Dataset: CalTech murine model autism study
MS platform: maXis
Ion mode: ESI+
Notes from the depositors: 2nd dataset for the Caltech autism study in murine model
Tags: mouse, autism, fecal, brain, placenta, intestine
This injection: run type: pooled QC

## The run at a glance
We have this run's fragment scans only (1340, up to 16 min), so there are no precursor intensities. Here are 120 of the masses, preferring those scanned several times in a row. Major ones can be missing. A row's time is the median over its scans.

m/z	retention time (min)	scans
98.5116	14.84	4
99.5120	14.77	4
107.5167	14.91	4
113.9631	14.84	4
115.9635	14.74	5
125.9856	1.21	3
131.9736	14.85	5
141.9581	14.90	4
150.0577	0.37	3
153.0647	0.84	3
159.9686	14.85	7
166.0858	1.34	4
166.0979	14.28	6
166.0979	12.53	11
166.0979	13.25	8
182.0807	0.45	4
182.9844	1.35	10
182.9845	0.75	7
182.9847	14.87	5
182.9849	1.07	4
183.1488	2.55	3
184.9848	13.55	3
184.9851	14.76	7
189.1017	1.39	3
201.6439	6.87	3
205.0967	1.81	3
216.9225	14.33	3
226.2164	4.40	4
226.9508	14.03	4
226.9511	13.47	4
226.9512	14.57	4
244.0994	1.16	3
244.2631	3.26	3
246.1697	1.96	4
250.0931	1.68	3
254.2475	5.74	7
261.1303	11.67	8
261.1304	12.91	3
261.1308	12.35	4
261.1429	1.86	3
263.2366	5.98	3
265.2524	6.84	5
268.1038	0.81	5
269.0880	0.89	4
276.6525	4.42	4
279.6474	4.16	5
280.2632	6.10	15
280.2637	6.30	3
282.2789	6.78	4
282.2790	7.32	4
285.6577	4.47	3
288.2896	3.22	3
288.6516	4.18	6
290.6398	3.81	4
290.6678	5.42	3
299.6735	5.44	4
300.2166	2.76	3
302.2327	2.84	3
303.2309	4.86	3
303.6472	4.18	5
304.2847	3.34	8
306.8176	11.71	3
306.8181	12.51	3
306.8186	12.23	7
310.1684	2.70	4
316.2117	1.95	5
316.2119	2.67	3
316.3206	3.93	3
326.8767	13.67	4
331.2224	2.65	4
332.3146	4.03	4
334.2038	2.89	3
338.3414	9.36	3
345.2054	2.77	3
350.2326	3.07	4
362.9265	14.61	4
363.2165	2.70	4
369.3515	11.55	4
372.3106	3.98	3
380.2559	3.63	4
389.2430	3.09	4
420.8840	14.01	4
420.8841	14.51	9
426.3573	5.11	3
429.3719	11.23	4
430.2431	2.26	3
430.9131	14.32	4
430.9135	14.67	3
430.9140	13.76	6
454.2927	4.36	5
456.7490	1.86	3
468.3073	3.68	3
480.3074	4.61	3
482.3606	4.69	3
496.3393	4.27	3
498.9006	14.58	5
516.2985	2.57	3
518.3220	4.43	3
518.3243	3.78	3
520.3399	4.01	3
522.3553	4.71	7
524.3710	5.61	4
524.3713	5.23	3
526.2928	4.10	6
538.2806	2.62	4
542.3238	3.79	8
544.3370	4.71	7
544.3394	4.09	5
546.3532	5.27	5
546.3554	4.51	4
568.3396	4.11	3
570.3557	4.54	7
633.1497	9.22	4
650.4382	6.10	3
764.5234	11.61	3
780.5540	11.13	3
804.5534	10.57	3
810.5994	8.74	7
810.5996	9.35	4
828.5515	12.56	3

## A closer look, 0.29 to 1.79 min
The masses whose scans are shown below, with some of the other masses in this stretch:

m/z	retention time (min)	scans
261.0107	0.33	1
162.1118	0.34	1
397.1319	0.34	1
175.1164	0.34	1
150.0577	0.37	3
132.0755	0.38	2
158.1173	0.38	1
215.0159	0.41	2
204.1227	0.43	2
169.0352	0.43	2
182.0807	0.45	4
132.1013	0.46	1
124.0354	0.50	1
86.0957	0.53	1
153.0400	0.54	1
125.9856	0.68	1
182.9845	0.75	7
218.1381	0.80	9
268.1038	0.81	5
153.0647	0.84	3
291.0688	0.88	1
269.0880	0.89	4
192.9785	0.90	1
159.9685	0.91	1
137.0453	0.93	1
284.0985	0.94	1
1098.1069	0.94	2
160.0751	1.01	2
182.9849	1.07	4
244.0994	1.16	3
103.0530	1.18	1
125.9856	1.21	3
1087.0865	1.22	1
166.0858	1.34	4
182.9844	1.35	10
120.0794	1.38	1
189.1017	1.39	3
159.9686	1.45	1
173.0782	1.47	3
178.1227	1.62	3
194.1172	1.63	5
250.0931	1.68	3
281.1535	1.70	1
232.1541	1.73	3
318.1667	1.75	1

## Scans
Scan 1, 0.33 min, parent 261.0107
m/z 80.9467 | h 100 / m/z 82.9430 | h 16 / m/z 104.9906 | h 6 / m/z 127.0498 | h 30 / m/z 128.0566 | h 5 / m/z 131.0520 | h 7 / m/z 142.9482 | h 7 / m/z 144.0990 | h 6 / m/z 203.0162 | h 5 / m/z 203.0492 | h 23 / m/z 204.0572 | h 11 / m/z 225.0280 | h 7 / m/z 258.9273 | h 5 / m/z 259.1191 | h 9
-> Likely inorganic or metal-containing ion. This scan alone may not settle the call.

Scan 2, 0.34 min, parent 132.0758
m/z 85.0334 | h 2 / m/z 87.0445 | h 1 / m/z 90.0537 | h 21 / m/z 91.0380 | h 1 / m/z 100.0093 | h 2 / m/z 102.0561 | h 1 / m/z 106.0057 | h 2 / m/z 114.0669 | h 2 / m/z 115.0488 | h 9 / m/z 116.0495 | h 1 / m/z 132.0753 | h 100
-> C4H10N3O2+; most likely C4H9N3O2 as [M+H]+. No structure assigned. Likely class: Carboxylic acids and derivatives.
Peak formulas, by exact mass: 90.0537 C3H8NO2+ (CH2N2 lost) | 114.0669 C4H8N3O+ (H2O lost) | 115.0488 C4H7N2O2+ (NH3 lost) | 132.0753 precursor
Structure candidates for C4H9N3O2 [M+H]+, most likely first: Creatine, CN(CC(=O)O)C(=N)N 39% | 2-carbamimidamidopropanoic acid, CC(NC(=N)N)C(=O)O 4% | other 57%

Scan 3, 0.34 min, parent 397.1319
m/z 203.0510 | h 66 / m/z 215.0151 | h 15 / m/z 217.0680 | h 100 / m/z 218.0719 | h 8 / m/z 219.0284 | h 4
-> Ranked ion formulas (unconfirmed): C20H21N4O3S+, score 0.16. Neutral losses: C6H12O6 to 217.0680.

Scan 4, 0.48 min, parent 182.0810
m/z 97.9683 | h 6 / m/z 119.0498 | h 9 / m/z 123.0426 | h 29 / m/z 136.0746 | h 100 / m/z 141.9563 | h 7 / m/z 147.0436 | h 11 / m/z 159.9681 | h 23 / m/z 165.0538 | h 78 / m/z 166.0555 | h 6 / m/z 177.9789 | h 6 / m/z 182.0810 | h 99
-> Tyrosine, NC(Cc1ccc(O)cc1)C(=O)O; C9H11NO3, [M+H]+. No standard was run. Likely class: Carboxylic acids and derivatives.
Peak formulas, by exact mass: 119.0498 C8H7O+ (CH5NO2 lost) | 123.0426 C7H7O2+ (C2H5NO lost) | 136.0746 C8H10NO+ tyrosine immonium | 147.0436 C9H7O2+ (H2O + NH3 lost) | 165.0538 C9H9O3+ (NH3 lost) | 182.0810 precursor
Structure candidates for C9H11NO3 [M+H]+, most likely first: Tyrosine, NC(Cc1ccc(O)cc1)C(=O)O 92% | other 8%

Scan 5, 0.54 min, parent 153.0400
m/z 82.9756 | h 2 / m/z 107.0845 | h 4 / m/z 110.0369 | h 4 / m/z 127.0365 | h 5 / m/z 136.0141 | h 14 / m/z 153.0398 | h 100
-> C5H5N4O2+; most likely C5H4N4O2 as [M+H]+. No structure assigned.
Structure candidates for C5H4N4O2 [M+H]+, most likely first: Oxypurinol, O=c1nc2[nH][nH]cc-2c(=O)[nH]1 48% | other 52%

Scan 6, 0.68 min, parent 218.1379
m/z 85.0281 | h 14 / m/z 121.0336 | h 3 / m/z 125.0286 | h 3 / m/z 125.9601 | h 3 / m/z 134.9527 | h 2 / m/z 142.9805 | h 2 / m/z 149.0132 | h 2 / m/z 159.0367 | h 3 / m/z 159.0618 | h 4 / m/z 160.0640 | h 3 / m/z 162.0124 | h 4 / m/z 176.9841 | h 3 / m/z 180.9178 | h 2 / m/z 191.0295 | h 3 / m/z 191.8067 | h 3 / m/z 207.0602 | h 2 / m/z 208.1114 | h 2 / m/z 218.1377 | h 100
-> Tentative composition C10H20NO4+.

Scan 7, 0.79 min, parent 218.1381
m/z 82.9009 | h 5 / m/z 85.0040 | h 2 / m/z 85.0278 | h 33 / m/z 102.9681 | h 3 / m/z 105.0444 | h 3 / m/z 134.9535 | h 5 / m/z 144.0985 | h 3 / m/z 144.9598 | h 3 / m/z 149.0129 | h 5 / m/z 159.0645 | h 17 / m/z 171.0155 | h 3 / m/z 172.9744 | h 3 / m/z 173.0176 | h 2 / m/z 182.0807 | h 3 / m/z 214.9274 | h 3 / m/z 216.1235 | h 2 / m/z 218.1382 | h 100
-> Composition C10H20NO4+; not identified further.
Peak formulas, by exact mass: 85.0278 C4H5O2+ (C6H15NO2 lost) | 159.0645 C7H11O4+ (C3H9N lost) | 218.1382 precursor

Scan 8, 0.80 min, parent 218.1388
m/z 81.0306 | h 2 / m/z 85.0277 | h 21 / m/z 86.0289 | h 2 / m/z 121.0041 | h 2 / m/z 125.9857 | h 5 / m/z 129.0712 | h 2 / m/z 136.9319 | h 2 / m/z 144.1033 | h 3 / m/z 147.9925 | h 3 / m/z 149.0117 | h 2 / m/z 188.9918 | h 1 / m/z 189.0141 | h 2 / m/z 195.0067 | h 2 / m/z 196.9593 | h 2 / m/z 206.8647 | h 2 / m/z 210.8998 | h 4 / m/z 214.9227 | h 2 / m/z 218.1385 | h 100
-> Composition C10H20NO4+; not identified further.
Peak formulas, by exact mass: 85.0277 C4H5O2+ (C6H15NO2 lost) | 218.1385 precursor

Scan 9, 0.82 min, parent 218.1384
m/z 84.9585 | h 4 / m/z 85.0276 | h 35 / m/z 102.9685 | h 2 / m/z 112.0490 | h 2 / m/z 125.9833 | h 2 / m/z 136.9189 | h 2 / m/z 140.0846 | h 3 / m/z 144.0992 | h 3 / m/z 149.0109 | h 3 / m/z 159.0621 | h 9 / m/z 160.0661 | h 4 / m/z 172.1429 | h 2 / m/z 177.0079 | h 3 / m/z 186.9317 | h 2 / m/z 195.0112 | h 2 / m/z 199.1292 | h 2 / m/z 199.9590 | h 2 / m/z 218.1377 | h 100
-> Composition C10H20NO4+; not identified further.
Peak formulas, by exact mass: 85.0276 C4H5O2+ (C6H15NO2 lost) | 218.1377 precursor

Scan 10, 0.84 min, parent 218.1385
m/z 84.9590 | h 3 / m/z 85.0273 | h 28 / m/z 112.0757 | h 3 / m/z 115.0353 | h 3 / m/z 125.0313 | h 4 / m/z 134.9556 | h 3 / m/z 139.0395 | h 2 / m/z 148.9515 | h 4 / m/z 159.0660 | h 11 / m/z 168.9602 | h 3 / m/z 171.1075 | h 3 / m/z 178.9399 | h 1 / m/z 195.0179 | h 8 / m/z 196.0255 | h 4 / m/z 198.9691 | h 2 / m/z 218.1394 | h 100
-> Composition C10H20NO4+; not identified further.
Peak formulas, by exact mass: 85.0273 C4H5O2+ (C6H15NO2 lost) | 112.0757 C6H10NO+ (C4H10O3 lost) | 159.0660 C7H11O4+ (C3H9N lost) | 218.1394 precursor

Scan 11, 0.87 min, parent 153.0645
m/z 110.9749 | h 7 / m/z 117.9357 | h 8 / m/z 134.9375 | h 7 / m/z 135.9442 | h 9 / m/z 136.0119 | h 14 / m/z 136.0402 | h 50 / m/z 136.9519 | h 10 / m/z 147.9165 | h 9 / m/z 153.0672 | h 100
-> Ranked ion formulas (unconfirmed): C7H9N2O2+, score 0.59. Top candidate: [M+H]+ of C7H8N2O2.

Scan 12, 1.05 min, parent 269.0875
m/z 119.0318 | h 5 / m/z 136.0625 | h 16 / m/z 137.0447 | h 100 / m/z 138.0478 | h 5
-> Inosine, O=c1nc[nH]c2c1ncn2C1OC(CO)C(O)C1O; C10H12N4O5, [M+H]+. No standard was run. Likely class: Purine nucleosides.
Structure candidates for C10H12N4O5 [M+H]+, most likely first: Inosine, O=c1nc[nH]c2c1ncn2C1OC(CO)C(O)C1O 90% | other 10%

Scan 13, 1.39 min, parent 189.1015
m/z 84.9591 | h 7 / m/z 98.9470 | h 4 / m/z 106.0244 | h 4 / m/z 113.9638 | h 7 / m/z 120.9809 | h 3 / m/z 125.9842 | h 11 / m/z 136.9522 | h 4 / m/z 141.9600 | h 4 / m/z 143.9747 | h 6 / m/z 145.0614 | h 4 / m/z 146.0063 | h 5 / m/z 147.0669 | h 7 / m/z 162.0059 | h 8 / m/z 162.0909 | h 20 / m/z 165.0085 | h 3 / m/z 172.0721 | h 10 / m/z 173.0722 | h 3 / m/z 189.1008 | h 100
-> C11H13N2O+; most likely C11H12N2O as [M+H]+. No structure assigned.

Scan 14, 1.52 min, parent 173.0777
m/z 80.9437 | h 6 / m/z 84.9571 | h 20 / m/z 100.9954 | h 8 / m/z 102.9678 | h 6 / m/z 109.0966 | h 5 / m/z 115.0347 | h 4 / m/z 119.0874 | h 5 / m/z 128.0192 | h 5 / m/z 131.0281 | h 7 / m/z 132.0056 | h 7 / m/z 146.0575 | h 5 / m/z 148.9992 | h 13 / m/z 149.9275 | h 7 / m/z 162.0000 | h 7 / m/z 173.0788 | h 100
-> Likely inorganic or metal-containing ion. This scan alone may not settle the call.

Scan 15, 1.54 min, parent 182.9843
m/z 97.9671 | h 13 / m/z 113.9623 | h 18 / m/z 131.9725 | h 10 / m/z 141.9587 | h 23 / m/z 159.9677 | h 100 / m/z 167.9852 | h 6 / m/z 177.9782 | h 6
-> Likely inorganic or metal-containing ion.

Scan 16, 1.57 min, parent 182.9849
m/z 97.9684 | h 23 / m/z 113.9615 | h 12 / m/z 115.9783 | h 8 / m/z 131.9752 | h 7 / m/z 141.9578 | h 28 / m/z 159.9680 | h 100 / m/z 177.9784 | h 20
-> Likely inorganic or metal-containing ion.

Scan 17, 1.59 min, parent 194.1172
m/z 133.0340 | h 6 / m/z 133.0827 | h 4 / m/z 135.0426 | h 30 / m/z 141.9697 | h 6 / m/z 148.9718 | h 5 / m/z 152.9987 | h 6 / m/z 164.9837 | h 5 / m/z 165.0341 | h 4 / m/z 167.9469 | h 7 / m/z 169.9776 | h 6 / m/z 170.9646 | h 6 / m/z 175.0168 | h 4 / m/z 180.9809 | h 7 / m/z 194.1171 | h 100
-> Tentative composition C11H16NO2+.

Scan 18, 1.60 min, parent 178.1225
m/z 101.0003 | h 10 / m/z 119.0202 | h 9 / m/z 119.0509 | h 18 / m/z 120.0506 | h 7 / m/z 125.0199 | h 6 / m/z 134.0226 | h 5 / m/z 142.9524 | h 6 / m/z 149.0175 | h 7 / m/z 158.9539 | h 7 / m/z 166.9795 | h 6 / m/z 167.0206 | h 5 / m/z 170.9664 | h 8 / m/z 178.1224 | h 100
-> Composition C11H16NO+; not identified further. This scan alone may not settle the call.

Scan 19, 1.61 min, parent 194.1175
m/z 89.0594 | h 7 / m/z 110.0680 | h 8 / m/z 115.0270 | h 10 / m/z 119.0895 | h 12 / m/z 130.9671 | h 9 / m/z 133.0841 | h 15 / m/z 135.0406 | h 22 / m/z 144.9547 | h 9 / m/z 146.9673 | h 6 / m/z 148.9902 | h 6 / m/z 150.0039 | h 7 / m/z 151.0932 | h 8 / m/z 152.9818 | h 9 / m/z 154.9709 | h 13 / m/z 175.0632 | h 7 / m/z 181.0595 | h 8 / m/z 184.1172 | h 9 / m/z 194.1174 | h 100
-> Tentative composition C11H16NO2+.

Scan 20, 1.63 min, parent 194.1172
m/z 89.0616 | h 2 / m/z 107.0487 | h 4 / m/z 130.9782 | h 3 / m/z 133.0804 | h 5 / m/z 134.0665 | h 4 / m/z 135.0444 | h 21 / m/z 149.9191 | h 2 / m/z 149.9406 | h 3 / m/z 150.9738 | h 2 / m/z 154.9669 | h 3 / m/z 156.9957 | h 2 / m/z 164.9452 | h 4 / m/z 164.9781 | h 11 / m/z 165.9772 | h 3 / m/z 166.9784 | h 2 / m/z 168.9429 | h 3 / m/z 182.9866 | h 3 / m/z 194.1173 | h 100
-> Tentative composition C11H16NO2+.

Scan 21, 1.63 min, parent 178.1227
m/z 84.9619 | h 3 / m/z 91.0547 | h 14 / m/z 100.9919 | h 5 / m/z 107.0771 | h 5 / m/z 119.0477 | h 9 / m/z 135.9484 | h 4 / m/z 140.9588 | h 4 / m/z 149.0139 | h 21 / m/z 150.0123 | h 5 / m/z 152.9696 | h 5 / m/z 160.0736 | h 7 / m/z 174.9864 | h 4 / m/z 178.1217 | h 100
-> Tentative composition C11H16NO+.

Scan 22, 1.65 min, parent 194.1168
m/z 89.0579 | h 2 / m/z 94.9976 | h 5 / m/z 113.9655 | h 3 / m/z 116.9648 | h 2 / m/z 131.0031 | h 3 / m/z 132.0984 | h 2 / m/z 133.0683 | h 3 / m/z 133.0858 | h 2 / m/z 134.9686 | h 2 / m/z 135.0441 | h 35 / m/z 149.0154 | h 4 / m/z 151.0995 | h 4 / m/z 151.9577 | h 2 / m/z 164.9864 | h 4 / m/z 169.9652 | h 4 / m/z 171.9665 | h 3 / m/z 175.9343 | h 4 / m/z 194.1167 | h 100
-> C11H16NO2+; most likely C11H15NO2 as [M+H]+. No structure assigned.
Peak formulas, by exact mass: 135.0441 C8H7O2+ (C3H9N lost) | 194.1167 precursor

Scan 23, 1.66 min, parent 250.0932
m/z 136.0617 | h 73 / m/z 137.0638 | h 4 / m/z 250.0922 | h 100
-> Composition C10H12N5O3+; not identified further. This scan alone may not settle the call.
Peak formulas, by exact mass: 136.0617 C5H6N5+ (C5H6O3 lost) | 250.0922 precursor
Structure candidates, most likely first: Adenosine, Nc1ncnc2c1ncn2C1OC(CO)C(O)C1O as [M+H-H2O]+ 24% | 3-(6-aminopurin-9-yl)-2-oxabicyclo[3.1.0]hexane-4,6-diol, Nc1ncnc2c1ncn2C1OC2C(O)C2C1O as [M+H]+ 3% | other 73%

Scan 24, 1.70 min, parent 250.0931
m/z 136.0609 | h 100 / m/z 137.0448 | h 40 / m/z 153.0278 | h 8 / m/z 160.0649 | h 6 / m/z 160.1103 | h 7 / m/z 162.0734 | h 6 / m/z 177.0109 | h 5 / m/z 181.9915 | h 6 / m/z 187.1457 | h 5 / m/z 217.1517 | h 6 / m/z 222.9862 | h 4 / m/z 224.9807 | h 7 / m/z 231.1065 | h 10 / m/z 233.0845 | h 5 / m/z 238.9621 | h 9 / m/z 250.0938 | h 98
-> Tentative composition C10H12N5O3+.
Peak formulas, by exact mass: 136.0609 C5H6N5+ (C5H6O3 lost) | 137.0448 C5H5N4O+ (C5H7NO2 lost) | 250.0938 precursor

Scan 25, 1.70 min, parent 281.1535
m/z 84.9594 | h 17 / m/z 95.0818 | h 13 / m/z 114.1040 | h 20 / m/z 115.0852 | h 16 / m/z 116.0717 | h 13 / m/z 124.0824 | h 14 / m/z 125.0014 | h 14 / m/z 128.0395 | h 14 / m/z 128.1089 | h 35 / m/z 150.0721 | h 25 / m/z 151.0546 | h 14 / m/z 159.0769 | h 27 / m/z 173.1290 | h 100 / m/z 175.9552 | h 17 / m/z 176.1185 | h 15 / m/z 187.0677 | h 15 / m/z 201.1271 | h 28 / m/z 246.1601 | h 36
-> Fragments with one fitting formula: 115.0852 C5H11N2O+.

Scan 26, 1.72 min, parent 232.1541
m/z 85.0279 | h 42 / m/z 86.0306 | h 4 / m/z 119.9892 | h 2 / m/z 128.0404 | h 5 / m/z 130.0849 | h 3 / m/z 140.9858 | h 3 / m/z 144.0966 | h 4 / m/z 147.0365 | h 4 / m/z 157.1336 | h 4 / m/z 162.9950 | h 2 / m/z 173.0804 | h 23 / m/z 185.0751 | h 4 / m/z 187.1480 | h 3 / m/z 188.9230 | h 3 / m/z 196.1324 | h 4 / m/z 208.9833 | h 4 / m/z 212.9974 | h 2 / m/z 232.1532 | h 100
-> Composition C11H22NO4+; not identified further. Likely class: Fatty Acyls.
Peak formulas, by exact mass: 85.0279 C4H5O2+ (C7H17NO2 lost) | 130.0849 C6H12NO2+ (C5H10O2 lost) | 173.0804 C8H13O4+ (C3H9N lost) | 196.1324 C11H18NO2+ (2 H2O lost) | 232.1532 precursor

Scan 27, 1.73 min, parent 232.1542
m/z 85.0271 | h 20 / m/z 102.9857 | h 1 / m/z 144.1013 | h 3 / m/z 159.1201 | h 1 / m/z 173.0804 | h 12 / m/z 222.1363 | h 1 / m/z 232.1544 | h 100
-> [M+H]+ of CAR 4:0, C11H21NO4 (rule-based lipid annotation).
Peak formulas, by exact mass: 85.0271 C4H5O2+ (C7H17NO2 lost) | 144.1013 C7H14NO2+ (C4H8O2 lost) | 173.0804 C8H13O4+ (C3H9N lost) | 232.1544 precursor

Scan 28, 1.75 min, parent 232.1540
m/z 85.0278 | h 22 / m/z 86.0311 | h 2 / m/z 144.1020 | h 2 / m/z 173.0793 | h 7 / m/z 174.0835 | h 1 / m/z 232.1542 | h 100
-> Lipid CAR 4:0 (C11H21NO4, [M+H]+), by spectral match. Class: acylcarnitine.
Peak formulas, by exact mass: 85.0278 C4H5O2+ (C7H17NO2 lost) | 144.1020 C7H14NO2+ (C4H8O2 lost) | 173.0793 C8H13O4+ (C3H9N lost) | 232.1542 precursor

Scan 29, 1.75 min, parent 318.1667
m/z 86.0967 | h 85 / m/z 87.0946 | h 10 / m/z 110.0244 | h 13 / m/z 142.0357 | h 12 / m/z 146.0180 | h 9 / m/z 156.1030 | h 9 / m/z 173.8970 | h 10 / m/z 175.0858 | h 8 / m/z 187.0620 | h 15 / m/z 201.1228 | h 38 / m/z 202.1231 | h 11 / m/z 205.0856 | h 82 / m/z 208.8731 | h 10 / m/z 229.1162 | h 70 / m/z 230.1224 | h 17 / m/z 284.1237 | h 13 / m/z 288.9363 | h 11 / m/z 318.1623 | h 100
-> Ranked ion formulas (unconfirmed): C13H24N3O6+, score 0.58. Top candidate: [M+H]+ of C13H23N3O6. Under C13H24N3O6+: fragment formulas: 284.1237 C12H18N3O5+, 229.1162 C10H17N2O4+, 205.0856 C12H13O3+, 201.1228 C9H17N2O3+, 175.0858 C10H11N2O+, 142.0357 C2H8NO6+, 110.0244 C5H4NO2+, 86.0967 C5H12N+.

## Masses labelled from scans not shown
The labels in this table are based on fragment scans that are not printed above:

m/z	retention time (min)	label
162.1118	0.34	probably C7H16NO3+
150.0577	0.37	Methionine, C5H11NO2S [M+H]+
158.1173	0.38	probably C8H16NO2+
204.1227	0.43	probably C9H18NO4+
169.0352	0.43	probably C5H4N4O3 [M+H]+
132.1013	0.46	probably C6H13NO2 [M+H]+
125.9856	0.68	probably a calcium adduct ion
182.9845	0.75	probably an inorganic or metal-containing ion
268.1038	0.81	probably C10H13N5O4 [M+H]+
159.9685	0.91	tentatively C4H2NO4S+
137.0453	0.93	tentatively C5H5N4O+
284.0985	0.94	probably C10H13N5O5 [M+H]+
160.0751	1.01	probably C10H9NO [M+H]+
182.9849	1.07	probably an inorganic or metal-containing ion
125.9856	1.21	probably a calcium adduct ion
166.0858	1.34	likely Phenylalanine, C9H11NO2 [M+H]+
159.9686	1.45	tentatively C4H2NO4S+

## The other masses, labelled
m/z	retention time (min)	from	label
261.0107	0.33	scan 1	probably an inorganic or metal-containing ion
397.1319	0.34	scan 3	not assigned
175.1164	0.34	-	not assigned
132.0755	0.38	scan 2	probably C4H9N3O2 [M+H]+
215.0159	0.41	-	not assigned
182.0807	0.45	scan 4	Tyrosine, C9H11NO3 [M+H]+
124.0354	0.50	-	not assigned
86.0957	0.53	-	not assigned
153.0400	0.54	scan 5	probably C5H4N4O2 [M+H]+
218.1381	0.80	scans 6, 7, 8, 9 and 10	tentatively C10H20NO4+
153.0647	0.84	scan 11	not assigned
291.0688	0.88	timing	probably [M+Na]+ of the molecule that gives 269.0880 (Inosine)
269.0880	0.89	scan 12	Inosine, C10H12N4O5 [M+H]+
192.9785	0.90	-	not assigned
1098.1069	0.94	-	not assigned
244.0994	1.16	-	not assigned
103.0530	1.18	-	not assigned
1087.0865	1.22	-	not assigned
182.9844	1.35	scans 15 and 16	probably an inorganic or metal-containing ion
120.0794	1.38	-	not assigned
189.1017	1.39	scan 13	probably C11H12N2O [M+H]+
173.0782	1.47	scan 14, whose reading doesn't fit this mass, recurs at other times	not assigned (perhaps background, or a peak's tail)
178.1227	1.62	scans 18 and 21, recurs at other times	probably C11H16NO+ (perhaps background, or a peak's tail)
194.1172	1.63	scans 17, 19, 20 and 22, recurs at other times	probably C11H15NO2 [M+H]+ (perhaps background, or a peak's tail)
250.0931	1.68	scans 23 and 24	probably C10H12N5O3+
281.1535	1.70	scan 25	not assigned
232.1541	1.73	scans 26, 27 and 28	CAR 4:0, C11H21NO4 [M+H]+
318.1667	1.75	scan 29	not assigned

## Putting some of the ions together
- At 0.89 min, 2 masses probably come from one molecule, Inosine (C10H12N4O5): 269.0880 [M+H]+ and 291.0688 [M+Na]+.